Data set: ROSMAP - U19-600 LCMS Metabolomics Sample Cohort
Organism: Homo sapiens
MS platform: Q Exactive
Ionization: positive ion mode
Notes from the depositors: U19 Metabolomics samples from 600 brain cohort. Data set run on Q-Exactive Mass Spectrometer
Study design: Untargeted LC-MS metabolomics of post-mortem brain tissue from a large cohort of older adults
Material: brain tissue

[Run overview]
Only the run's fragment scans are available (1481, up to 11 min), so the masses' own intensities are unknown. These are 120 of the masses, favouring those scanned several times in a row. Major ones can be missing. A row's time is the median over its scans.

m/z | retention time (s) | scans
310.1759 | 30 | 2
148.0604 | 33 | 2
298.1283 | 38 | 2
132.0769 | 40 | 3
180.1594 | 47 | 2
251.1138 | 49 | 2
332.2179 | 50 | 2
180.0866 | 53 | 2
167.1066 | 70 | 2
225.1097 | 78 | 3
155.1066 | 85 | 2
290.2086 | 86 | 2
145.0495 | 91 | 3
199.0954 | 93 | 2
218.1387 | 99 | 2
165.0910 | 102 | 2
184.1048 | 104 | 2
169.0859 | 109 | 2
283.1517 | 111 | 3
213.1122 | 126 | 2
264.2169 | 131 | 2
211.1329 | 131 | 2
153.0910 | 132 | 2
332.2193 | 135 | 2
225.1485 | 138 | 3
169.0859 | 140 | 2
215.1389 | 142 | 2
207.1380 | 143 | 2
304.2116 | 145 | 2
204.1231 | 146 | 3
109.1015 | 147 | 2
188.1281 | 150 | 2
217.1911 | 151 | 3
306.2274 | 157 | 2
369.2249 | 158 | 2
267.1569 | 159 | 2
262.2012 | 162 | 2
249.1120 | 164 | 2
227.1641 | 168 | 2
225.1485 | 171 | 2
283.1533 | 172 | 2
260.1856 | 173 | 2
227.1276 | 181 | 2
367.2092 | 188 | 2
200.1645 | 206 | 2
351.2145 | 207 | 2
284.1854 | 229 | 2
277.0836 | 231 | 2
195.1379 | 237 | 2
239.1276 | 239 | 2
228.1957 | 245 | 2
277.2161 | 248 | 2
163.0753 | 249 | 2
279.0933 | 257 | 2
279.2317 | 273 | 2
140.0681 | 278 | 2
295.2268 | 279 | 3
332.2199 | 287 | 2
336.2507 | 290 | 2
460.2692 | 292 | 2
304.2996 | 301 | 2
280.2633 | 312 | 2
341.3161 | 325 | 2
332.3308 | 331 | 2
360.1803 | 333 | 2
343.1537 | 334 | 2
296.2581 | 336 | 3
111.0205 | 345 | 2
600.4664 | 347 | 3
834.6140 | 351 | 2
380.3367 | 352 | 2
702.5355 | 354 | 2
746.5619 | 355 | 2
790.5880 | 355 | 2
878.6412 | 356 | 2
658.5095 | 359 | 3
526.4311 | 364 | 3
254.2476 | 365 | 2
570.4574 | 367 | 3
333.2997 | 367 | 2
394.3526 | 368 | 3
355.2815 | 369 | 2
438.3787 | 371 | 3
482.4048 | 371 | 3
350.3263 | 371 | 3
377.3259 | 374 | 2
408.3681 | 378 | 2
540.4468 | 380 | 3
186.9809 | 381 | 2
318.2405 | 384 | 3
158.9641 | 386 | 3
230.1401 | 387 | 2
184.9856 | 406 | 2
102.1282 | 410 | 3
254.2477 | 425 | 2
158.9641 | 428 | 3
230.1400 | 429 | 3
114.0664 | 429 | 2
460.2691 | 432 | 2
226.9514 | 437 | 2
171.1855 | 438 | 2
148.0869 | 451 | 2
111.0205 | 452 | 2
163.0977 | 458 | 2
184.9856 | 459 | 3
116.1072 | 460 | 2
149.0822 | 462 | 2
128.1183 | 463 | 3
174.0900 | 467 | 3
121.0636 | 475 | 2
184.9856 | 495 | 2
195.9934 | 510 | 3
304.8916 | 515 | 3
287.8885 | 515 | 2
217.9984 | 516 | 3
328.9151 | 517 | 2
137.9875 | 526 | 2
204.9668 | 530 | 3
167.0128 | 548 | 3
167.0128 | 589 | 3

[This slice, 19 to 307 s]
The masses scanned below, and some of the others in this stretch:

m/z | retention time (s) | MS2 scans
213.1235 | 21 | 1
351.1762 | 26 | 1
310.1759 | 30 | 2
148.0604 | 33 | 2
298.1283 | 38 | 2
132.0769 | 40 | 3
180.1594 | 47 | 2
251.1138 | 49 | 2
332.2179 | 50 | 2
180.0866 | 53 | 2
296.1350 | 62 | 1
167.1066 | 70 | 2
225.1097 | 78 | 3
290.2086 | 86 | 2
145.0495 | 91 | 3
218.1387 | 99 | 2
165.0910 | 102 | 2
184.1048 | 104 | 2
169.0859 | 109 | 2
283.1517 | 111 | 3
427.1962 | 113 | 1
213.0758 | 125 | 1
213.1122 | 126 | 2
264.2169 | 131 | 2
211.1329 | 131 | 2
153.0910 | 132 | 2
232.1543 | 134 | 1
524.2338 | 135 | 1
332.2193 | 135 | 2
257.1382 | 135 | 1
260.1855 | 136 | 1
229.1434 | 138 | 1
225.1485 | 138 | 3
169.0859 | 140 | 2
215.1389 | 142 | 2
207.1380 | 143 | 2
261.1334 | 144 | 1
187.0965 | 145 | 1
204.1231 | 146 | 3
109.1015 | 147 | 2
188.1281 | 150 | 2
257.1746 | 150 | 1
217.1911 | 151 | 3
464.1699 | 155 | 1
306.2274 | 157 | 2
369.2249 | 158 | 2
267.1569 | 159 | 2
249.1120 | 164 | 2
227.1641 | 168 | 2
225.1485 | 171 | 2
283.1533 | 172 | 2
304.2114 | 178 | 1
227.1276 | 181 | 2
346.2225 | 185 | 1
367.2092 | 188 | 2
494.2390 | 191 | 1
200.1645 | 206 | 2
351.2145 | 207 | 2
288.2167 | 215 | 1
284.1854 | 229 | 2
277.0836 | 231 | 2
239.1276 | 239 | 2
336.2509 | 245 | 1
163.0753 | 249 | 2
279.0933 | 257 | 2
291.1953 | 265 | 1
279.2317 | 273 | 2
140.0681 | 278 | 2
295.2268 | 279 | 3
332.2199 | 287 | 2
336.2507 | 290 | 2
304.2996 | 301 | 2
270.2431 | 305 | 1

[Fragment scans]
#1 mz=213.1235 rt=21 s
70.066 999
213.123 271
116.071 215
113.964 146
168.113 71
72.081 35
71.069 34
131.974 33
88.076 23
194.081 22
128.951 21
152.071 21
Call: Ion C10H17N2O3+, likely [M+H]+ of C10H16N2O3; structure open. Class: Carboxylic acids and derivatives.
Assigned peaks:
70.066 = C4H8N+
116.071 = C5H10NO2+ (loss of C5H7NO)
213.123 = precursor
Structure candidates for C10H16N2O3 [M+H]+, most likely first:
32% Pro-Pro, O=C(O)C1CCCN1C(=O)C1CCCN1
3% 1-(2-aminopent-4-enoyl)pyrrolidine-2-carboxylic acid, C=CCC(N)C(=O)N1CCCC1C(=O)O
65% not listed

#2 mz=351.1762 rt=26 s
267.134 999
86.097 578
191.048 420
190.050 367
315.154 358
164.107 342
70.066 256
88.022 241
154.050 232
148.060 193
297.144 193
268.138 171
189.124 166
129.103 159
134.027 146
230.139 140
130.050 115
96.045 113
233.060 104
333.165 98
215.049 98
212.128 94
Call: Ion C14H27N2O8+, likely [M+H]+ of C14H26N2O8; structure open. Class: Carboxylic acids and derivatives.
Assigned peaks:
70.066 = C4H8N+
86.097 = C5H12N+
96.045 = C5H6NO+
129.103 = C6H13N2O+
130.050 = C5H8NO3+
148.060 = C5H10NO4+
154.050 = C7H8NO3+
164.107 = C10H14NO+
189.124 = C8H17N2O3+
190.050 = C10H8NO3+
212.128 = C11H18NO3+
230.139 = C11H20NO4+
267.134 = C13H19N2O4+

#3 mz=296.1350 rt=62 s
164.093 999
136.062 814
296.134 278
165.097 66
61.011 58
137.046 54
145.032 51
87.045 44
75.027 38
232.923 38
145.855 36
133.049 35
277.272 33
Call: Ion C12H18N5O4+, likely [M+H]+ of C12H17N5O4; structure open.
Assigned peaks:
87.045 = C4H7O2+
136.062 = C5H6N5+
137.046 = C5H5N4O+
164.093 = C7H10N5+
296.134 = precursor
Structure candidates for C12H17N5O4 [M+H]+, most likely first:
38% n6-ethyladenosine, CCNc1ncnc2c1ncn2C1OC(CO)C(O)C1O
62% not listed

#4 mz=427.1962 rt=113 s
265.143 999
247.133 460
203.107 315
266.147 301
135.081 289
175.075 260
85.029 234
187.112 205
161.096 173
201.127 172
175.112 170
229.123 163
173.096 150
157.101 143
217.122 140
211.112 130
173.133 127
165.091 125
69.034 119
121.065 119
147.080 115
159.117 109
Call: Ion C21H31O9+, likely [M+H]+ of C21H30O9; structure open.
Assigned peaks:
69.034 = C4H5O+
85.029 = C4H5O2+
121.065 = C8H9O+
135.081 = C9H11O+
147.080 = C10H11O+
157.101 = C12H13+
159.117 = C12H15+
161.096 = C11H13O+
165.091 = C10H13O2+
173.096 = C12H13O+
173.133 = C13H17+
175.075 = C11H11O2+
175.112 = C12H15O+
187.112 = C13H15O+
201.127 = C14H17O+
203.107 = C13H15O2+
211.112 = C15H15O+
217.122 = C14H17O2+
229.123 = C15H17O2+
247.133 = C15H19O3+
265.143 = C15H21O4+

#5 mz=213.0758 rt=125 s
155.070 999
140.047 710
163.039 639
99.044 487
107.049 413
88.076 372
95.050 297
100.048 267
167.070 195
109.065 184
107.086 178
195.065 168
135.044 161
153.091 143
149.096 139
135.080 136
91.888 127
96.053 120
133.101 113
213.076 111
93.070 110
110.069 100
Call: Ion C10H13O5+, likely [M+H]+ of C10H12O5; structure open.
Assigned peaks:
93.070 = C7H9+
95.050 = C6H7O+
99.044 = C5H7O2+
107.049 = C7H7O+
107.086 = C8H11+
109.065 = C7H9O+
135.044 = C8H7O2+ (loss of C2H6O3)
135.080 = C9H11O+ (loss of CH2O4)
140.047 = C7H8O3+•
155.070 = C8H11O3+ (loss of C2H2O2)
163.039 = C9H7O3+
167.070 = C9H11O3+ (loss of CH2O2)
195.065 = C10H11O4+ (loss of H2O)
213.076 = precursor
Structure candidates for C10H12O5 [M+H]+, most likely first:
52% Danielone, COc1cc(C(=O)CO)cc(OC)c1O
3% 2-hydroxy-1-(3-hydroxy-2,4-dimethoxyphenyl)ethanone, COc1ccc(C(=O)CO)c(OC)c1O
45% not listed

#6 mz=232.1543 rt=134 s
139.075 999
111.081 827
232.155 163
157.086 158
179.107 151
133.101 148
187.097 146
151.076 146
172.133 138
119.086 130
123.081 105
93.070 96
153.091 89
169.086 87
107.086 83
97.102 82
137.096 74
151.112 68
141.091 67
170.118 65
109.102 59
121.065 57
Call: Composition C11H22NO4+; not identified further.
Assigned peaks:
93.070 = C7H9+
97.102 = C7H13+
107.086 = C8H11+
109.102 = C8H13+
111.081 = C7H11O+
119.086 = C9H11+
121.065 = C8H9O+
123.081 = C8H11O+
133.101 = C10H13+
137.096 = C9H13O+
139.075 = C8H11O2+
141.091 = C8H13O2+ (loss of C3H9NO2)
151.076 = C9H11O2+
151.112 = C10H15O+
153.091 = C9H13O2+
157.086 = C8H13O3+ (loss of C3H9NO)
169.086 = C9H13O3+
170.118 = C9H16NO2+ (loss of C2H6O2)
172.133 = C9H18NO2+ (loss of C2H4O2)
179.107 = C11H15O2+ (loss of 2 H2O + NH3)
187.097 = C9H15O4+ (loss of C2H7N)
232.155 = precursor

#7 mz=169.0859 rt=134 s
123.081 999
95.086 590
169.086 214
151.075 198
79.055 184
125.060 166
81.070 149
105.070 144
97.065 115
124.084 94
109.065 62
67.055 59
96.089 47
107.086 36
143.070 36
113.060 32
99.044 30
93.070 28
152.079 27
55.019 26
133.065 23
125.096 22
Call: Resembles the [M+H]+ spectrum of Terrein (CCCC1CC(=O)C(=O)C1=O, m/z 155.0703); the precursor differs by +CH2. That gives C9H12O3 ([M+H]+). Likely change: one more CH2 (methylated form or homolog). The link is tentative.
Assigned peaks:
55.019 = C3H3O+
67.055 = C5H7+
79.055 = C6H7+ (loss of C3H6O3)
81.070 = C6H9+ (loss of C3H4O3)
93.070 = C7H9+ (loss of C2H4O3)
95.086 = C7H11+ (loss of C2H2O3)
97.065 = C6H9O+ (loss of C3H4O2)
99.044 = C5H7O2+ (loss of C4H6O)
105.070 = C8H9+ (loss of CH2O2 + H2O)
107.086 = C8H11+ (loss of CH2O3)
109.065 = C7H9O+ (loss of C2H4O2)
123.081 = C8H11O+ (loss of CH2O2)
125.060 = C7H9O2+ (loss of C2H4O)
133.065 = C9H9O+ (loss of 2 H2O)
151.075 = C9H11O2+ (loss of H2O)
169.086 = precursor

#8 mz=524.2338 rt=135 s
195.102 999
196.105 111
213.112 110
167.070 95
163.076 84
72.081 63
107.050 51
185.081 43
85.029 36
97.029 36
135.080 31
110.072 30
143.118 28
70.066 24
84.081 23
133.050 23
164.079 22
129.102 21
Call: Ion C22H38NO13+, likely [M+NH4]+ of C22H34O13; structure open.
Assigned peaks:
107.050 = C7H7O+
163.076 = C10H11O2+
167.070 = C9H11O3+
185.081 = C9H13O4+
195.102 = C11H15O3+
213.112 = C11H17O4+

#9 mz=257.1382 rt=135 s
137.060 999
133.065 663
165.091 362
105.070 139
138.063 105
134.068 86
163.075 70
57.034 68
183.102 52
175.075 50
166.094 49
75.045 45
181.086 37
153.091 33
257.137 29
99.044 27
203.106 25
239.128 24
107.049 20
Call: Composition C13H21O5+; not identified further.
Assigned peaks:
57.034 = C3H5O+
75.045 = C3H7O2+
105.070 = C8H9+
133.065 = C9H9O+
137.060 = C8H9O2+
163.075 = C10H11O2+
165.091 = C10H13O2+ (loss of C3H8O3)
175.075 = C11H11O2+
183.102 = C10H15O3+ (loss of C3H6O2)
257.137 = precursor

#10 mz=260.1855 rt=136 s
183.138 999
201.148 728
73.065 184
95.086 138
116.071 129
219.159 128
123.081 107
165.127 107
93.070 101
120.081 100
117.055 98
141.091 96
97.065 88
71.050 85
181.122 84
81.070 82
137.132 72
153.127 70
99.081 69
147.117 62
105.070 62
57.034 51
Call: Composition C13H26NO4+; not identified further.
Assigned peaks:
57.034 = C3H5O+
71.050 = C4H7O+
73.065 = C4H9O+
81.070 = C6H9+
93.070 = C7H9+
95.086 = C7H11+
97.065 = C6H9O+
99.081 = C6H11O+
105.070 = C8H9+
117.055 = C5H9O3+
123.081 = C8H11O+
137.132 = C10H17+
141.091 = C8H13O2+
147.117 = C11H15+
153.127 = C10H17O+
165.127 = C11H17O+
181.122 = C11H17O2+
183.138 = C11H19O2+ (loss of C2H7NO2)
201.148 = C11H21O3+ (loss of C2H5NO)
219.159 = C11H23O4+ (loss of C2H3N)

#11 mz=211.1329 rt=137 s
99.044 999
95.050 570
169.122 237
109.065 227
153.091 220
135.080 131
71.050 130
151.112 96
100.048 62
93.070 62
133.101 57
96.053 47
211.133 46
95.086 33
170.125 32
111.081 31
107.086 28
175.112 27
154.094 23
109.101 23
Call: Composition C12H19O3+; not identified further.
Assigned peaks:
71.050 = C4H7O+
93.070 = C7H9+
95.050 = C6H7O+
99.044 = C5H7O2+
109.065 = C7H9O+
133.101 = C10H13+ (loss of C2H6O3)
135.080 = C9H11O+ (loss of C3H8O2)
151.112 = C10H15O+ (loss of C2H4O2)
153.091 = C9H13O2+ (loss of C3H6O)
169.122 = C10H17O2+ (loss of C2H2O)
211.133 = precursor

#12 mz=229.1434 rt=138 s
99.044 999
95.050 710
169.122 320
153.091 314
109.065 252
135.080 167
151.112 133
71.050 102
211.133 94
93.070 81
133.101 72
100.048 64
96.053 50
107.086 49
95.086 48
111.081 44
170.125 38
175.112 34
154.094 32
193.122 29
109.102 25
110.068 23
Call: Ion C12H21O4+, likely [M+H]+ of C12H20O4; structure open.
Assigned peaks:
71.050 = C4H7O+
93.070 = C7H9+
95.050 = C6H7O+
95.086 = C7H11+
99.044 = C5H7O2+
107.086 = C8H11+
109.065 = C7H9O+
111.081 = C7H11O+
133.101 = C10H13+
135.080 = C9H11O+
151.112 = C10H15O+ (loss of C2H6O3)
153.091 = C9H13O2+ (loss of C3H8O2)
169.122 = C10H17O2+ (loss of C2H4O2)
211.133 = C12H19O3+ (loss of H2O)

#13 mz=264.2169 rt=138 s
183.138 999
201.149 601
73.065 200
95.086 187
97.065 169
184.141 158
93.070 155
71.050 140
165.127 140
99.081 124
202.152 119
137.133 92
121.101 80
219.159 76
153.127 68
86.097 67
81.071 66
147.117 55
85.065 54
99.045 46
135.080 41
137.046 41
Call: Composition C13H30NO4+; not identified further.
Assigned peaks:
71.050 = C4H7O+
73.065 = C4H9O+
81.071 = C6H9+
85.065 = C5H9O+
93.070 = C7H9+
95.086 = C7H11+
97.065 = C6H9O+
99.045 = C5H7O2+
99.081 = C6H11O+
121.101 = C9H13+
135.080 = C9H11O+
137.133 = C10H17+
147.117 = C11H15+
153.127 = C10H17O+
165.127 = C11H17O+
183.138 = C11H19O2+
201.149 = C11H21O3+
219.159 = C11H23O4+ (loss of C2H7N)

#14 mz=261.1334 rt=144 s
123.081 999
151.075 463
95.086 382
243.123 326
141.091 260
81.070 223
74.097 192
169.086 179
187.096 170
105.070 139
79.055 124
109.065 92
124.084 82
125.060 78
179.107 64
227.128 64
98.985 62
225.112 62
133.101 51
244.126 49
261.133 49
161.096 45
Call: Ion C12H21O6+, likely [M+H]+ of C12H20O6; structure open.
Assigned peaks:
79.055 = C6H7+
81.070 = C6H9+
95.086 = C7H11+
105.070 = C8H9+
109.065 = C7H9O+
123.081 = C8H11O+
125.060 = C7H9O2+
133.101 = C10H13+
141.091 = C8H13O2+
151.075 = C9H11O2+
161.096 = C11H13O+
169.086 = C9H13O3+ (loss of C3H8O3)
179.107 = C11H15O2+
187.096 = C9H15O4+ (loss of C3H6O2)
225.112 = C12H17O4+ (loss of 2 H2O)
243.123 = C12H19O5+ (loss of H2O)
261.133 = precursor

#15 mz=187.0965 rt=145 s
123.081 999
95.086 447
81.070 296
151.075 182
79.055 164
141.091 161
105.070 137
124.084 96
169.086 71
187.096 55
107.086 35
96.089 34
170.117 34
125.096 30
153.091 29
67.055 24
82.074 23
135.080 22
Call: Composition C9H15O4+; not identified further.
Assigned peaks:
79.055 = C6H7+
81.070 = C6H9+
95.086 = C7H11+ (loss of C2H4O4)
105.070 = C8H9+
123.081 = C8H11O+ (loss of CH2O2 + H2O)
141.091 = C8H13O2+ (loss of CH2O2)
151.075 = C9H11O2+ (loss of 2 H2O)
169.086 = C9H13O3+ (loss of H2O)
187.096 = precursor

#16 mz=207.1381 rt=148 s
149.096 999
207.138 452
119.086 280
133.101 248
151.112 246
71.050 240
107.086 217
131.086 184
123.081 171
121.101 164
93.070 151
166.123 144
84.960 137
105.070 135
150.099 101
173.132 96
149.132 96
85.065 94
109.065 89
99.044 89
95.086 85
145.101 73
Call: Composition C13H19O2+; not identified further.
Assigned peaks:
71.050 = C4H7O+
85.065 = C5H9O+
93.070 = C7H9+
95.086 = C7H11+
99.044 = C5H7O2+
105.070 = C8H9+
107.086 = C8H11+
109.065 = C7H9O+ (loss of C6H10O)
119.086 = C9H11+ (loss of C4H8O2)
121.101 = C9H13+ (loss of C4H6O2)
123.081 = C8H11O+ (loss of C5H8O)
131.086 = C10H11+ (loss of C3H8O2)
133.101 = C10H13+ (loss of C3H6O2)
145.101 = C11H13+ (loss of C2H6O2)
149.096 = C10H13O+ (loss of C3H6O)
149.132 = C11H17+ (loss of C2H2O2)
151.112 = C10H15O+ (loss of C3H4O)
207.138 = precursor

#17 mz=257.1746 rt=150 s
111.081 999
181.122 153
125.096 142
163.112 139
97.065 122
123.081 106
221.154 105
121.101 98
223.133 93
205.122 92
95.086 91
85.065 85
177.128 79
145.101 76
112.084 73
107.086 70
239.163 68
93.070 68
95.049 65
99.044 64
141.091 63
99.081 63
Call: Composition C14H25O4+; not identified further.
Assigned peaks:
85.065 = C5H9O+
93.070 = C7H9+
95.049 = C6H7O+
95.086 = C7H11+
97.065 = C6H9O+
99.044 = C5H7O2+
99.081 = C6H11O+
107.086 = C8H11+
111.081 = C7H11O+
121.101 = C9H13+
123.081 = C8H11O+
125.096 = C8H13O+
141.091 = C8H13O2+
145.101 = C11H13+
163.112 = C11H15O+
177.128 = C12H17O+
181.122 = C11H17O2+ (loss of C3H8O2)
205.122 = C13H17O2+
221.154 = C14H21O2+ (loss of 2 H2O)
223.133 = C13H19O3+

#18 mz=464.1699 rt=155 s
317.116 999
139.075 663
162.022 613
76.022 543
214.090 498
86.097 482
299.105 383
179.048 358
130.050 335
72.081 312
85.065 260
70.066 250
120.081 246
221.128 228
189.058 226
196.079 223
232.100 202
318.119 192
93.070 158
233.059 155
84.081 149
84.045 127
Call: Ion C18H30N3O9S+, likely [M+H]+ of C18H29N3O9S; structure open. Class: Carboxylic acids and derivatives.
Assigned peaks:
70.066 = C4H8N+
72.081 = C4H10N+
76.022 = C2H6NS+
84.045 = C4H6NO+
84.081 = C5H10N+
85.065 = C5H9O+
86.097 = C5H12N+
93.070 = C7H9+
120.081 = C8H10N+
130.050 = C5H8NO3+
139.075 = C8H11O2+
162.022 = C5H8NO3S+
189.058 = C8H13O3S+
196.079 = C10H14NOS+
214.090 = C10H16NO2S+
221.128 = C12H17N2O2+
317.116 = C13H21N2O5S+

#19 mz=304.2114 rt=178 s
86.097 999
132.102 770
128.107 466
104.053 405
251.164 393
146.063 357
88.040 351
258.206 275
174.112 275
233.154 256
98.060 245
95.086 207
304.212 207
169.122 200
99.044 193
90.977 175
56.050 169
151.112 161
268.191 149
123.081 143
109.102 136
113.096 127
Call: Ion C15H30NO5+, likely [M+H]+ of C15H29NO5; structure open. Class: Carboxylic acids and derivatives.
Assigned peaks:
56.050 = C3H6N+
86.097 = C5H12N+
88.040 = C3H6NO2+
95.086 = C7H11+
98.060 = C5H8NO+
99.044 = C5H7O2+
109.102 = C8H13+
113.096 = C7H13O+
123.081 = C8H11O+
128.107 = C7H14NO+
132.102 = C6H14NO2+
151.112 = C10H15O+
169.122 = C10H17O2+
174.112 = C8H16NO3+
233.154 = C15H21O2+
251.164 = C15H23O3+ (loss of 2 H2O + NH3)
258.206 = C14H28NO3+ (loss of CH2O2)
268.191 = C15H26NO3+ (loss of 2 H2O)
304.212 = precursor

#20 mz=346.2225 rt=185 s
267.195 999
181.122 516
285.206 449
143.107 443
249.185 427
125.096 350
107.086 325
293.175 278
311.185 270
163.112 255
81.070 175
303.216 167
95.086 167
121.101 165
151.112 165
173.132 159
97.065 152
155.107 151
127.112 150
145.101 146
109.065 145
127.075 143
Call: Ion C17H32NO6+, likely [M+NH4]+ of C17H28O6; structure open.
Assigned peaks:
81.070 = C6H9+
95.086 = C7H11+
97.065 = C6H9O+
107.086 = C8H11+
109.065 = C7H9O+
121.101 = C9H13+
125.096 = C8H13O+
127.075 = C7H11O2+
127.112 = C8H15O+
143.107 = C8H15O2+
145.101 = C11H13+
151.112 = C10H15O+
155.107 = C9H15O2+
163.112 = C11H15O+
173.132 = C13H17+
181.122 = C11H17O2+
249.185 = C16H25O2+
267.195 = C16H27O3+ (loss of CH5NO3)
285.206 = C16H29O4+ (loss of CH3NO2)
293.175 = C17H25O4+ (loss of 2 H2O + NH3)

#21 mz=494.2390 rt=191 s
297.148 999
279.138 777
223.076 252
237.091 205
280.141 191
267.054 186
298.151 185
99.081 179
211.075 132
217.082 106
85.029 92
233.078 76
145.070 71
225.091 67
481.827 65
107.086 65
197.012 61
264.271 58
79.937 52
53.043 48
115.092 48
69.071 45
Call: Ion C25H36NO9+, likely [M+NH4]+ of C25H32O9; structure open.
Assigned peaks:
69.071 = C5H9+
85.029 = C4H5O2+
99.081 = C6H11O+
107.086 = C8H11+
211.075 = C14H11O2+
223.076 = C15H11O2+
225.091 = C15H13O2+
237.091 = C16H13O2+
267.054 = C15H9NO4+•
297.148 = C19H21O3+

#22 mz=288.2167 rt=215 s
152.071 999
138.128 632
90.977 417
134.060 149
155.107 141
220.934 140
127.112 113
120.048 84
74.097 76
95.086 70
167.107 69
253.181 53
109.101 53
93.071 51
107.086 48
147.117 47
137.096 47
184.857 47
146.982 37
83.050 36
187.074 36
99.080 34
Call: Composition C15H30NO4+; not identified further.
Assigned peaks:
93.071 = C7H9+
95.086 = C7H11+
107.086 = C8H11+
109.101 = C8H13+
127.112 = C8H15O+
137.096 = C9H13O+
147.117 = C11H15+
152.071 = C8H10NO2+
155.107 = C9H15O2+
253.181 = C15H25O3+ (loss of H2O + NH3)

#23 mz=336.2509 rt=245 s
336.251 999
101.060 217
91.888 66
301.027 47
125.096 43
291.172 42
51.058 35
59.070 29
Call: Composition C18H35NNaO3+; not identified further. Another ion of the same compound would help confirm this.
Assigned peaks:
101.060 = C5H9O2+
125.096 = C8H13O+
336.251 = precursor

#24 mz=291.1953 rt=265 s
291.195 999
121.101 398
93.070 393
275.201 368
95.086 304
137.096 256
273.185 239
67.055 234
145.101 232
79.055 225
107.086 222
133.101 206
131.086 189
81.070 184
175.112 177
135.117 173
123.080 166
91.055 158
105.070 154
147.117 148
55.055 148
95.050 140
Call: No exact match. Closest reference: FA 18:3;O ([M+H-H2O]+ 277.2162), shifted by +13.9793 (+O -H2). Ion formula C18H27O3+. The link is tentative.
Assigned peaks:
55.055 = C4H7+
67.055 = C5H7+
79.055 = C6H7+
81.070 = C6H9+
91.055 = C7H7+
93.070 = C7H9+
95.050 = C6H7O+
95.086 = C7H11+
105.070 = C8H9+
107.086 = C8H11+
121.101 = C9H13+
123.080 = C8H11O+
131.086 = C10H11+
133.101 = C10H13+
135.117 = C10H15+
137.096 = C9H13O+
145.101 = C11H13+
147.117 = C11H15+
175.112 = C12H15O+
273.185 = C18H25O2+ (loss of H2O)
291.195 = precursor

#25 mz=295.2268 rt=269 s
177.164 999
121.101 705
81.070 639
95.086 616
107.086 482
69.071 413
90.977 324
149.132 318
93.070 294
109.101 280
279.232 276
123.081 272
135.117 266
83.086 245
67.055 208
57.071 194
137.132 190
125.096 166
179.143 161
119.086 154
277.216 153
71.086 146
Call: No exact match. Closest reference: FA 16:1 ([M+H-H2O]+ 237.2213), shifted by +58.0055 (+C2H2O2). Ion formula C18H31O3+. The scaffold is a hypothesis.
Assigned peaks:
57.071 = C4H9+
67.055 = C5H7+
69.071 = C5H9+
71.086 = C5H11+
81.070 = C6H9+
83.086 = C6H11+
93.070 = C7H9+
95.086 = C7H11+
107.086 = C8H11+
109.101 = C8H13+
119.086 = C9H11+
121.101 = C9H13+
123.081 = C8H11O+
125.096 = C8H13O+
135.117 = C10H15+
137.132 = C10H17+
149.132 = C11H17+
177.164 = C13H21+
179.143 = C12H19O+
277.216 = C18H29O2+ (loss of H2O)

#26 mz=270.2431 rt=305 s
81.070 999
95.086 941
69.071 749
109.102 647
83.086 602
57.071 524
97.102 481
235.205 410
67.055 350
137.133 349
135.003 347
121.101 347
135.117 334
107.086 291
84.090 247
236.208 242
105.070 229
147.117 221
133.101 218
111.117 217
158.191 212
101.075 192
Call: Composition C16H32NO2+; not identified further.
Assigned peaks:
57.071 = C4H9+
67.055 = C5H7+
69.071 = C5H9+
81.070 = C6H9+
83.086 = C6H11+
95.086 = C7H11+
97.102 = C7H13+
105.070 = C8H9+
107.086 = C8H11+
109.102 = C8H13+
111.117 = C8H15+
121.101 = C9H13+
133.101 = C10H13+
135.117 = C10H15+
137.133 = C10H17+
147.117 = C11H15+
158.191 = C10H24N+

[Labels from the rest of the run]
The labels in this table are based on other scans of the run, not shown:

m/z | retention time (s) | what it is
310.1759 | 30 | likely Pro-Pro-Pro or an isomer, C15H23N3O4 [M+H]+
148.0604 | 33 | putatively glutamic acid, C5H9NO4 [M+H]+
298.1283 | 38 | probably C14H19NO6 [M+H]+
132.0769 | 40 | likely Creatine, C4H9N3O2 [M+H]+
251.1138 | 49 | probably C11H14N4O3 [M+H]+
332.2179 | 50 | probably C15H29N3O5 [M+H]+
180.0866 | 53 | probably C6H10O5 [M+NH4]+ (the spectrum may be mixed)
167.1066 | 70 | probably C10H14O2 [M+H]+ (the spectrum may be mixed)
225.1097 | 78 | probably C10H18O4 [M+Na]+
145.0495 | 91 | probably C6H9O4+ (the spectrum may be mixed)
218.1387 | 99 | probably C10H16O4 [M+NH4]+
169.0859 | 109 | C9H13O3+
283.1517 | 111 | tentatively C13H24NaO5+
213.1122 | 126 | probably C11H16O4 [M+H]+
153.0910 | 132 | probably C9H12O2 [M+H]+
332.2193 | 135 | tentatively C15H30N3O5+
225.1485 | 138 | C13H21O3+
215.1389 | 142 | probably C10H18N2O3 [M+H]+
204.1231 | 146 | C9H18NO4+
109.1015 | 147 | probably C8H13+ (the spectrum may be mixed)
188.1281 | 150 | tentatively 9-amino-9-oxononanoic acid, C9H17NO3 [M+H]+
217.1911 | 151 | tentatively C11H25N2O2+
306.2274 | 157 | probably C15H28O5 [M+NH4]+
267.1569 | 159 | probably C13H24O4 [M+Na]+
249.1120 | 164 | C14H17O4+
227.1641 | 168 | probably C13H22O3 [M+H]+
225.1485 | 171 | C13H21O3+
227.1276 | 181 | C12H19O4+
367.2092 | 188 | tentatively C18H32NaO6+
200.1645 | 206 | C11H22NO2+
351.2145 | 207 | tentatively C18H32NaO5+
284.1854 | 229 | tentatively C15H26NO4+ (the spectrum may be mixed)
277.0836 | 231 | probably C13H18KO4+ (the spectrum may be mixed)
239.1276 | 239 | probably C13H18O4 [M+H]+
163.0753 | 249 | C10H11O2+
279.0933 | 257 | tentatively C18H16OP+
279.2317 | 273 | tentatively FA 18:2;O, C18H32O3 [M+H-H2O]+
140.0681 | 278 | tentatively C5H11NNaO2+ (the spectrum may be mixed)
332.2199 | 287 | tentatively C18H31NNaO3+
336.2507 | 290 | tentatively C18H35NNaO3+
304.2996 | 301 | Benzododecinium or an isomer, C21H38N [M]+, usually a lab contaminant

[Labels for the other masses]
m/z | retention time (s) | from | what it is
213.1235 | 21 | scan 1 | probably C10H16N2O3 [M+H]+
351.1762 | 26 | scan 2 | probably C14H26N2O8 [M+H]+
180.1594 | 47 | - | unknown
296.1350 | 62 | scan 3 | probably C12H17N5O4 [M+H]+
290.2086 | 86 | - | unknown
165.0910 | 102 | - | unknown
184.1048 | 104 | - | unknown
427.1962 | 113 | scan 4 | probably C21H30O9 [M+H]+
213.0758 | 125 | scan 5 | probably C10H12O5 [M+H]+
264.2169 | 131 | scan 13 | C13H30NO4+
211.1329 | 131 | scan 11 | C12H19O3+
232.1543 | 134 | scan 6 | C11H22NO4+
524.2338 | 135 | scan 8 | probably C22H34O13 [M+NH4]+
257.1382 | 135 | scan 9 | C13H21O5+
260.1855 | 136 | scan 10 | C13H26NO4+
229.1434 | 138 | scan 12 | probably C12H20O4 [M+H]+
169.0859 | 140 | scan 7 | probably C9H12O3 [M+H]+
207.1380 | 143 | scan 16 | C13H19O2+
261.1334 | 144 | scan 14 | probably C12H20O6 [M+H]+
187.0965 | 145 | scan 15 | C9H15O4+
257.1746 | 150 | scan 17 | C14H25O4+
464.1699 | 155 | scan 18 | probably C18H29N3O9S [M+H]+
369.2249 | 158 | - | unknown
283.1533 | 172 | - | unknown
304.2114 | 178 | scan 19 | probably C15H29NO5 [M+H]+
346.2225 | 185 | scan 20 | probably C17H28O6 [M+NH4]+
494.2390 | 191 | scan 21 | probably C25H32O9 [M+NH4]+
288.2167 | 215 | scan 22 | C15H30NO4+
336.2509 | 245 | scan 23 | probably C18H35NNaO3+
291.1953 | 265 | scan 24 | C18H27O3+
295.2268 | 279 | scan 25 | C18H31O3+
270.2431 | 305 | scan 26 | C16H32NO2+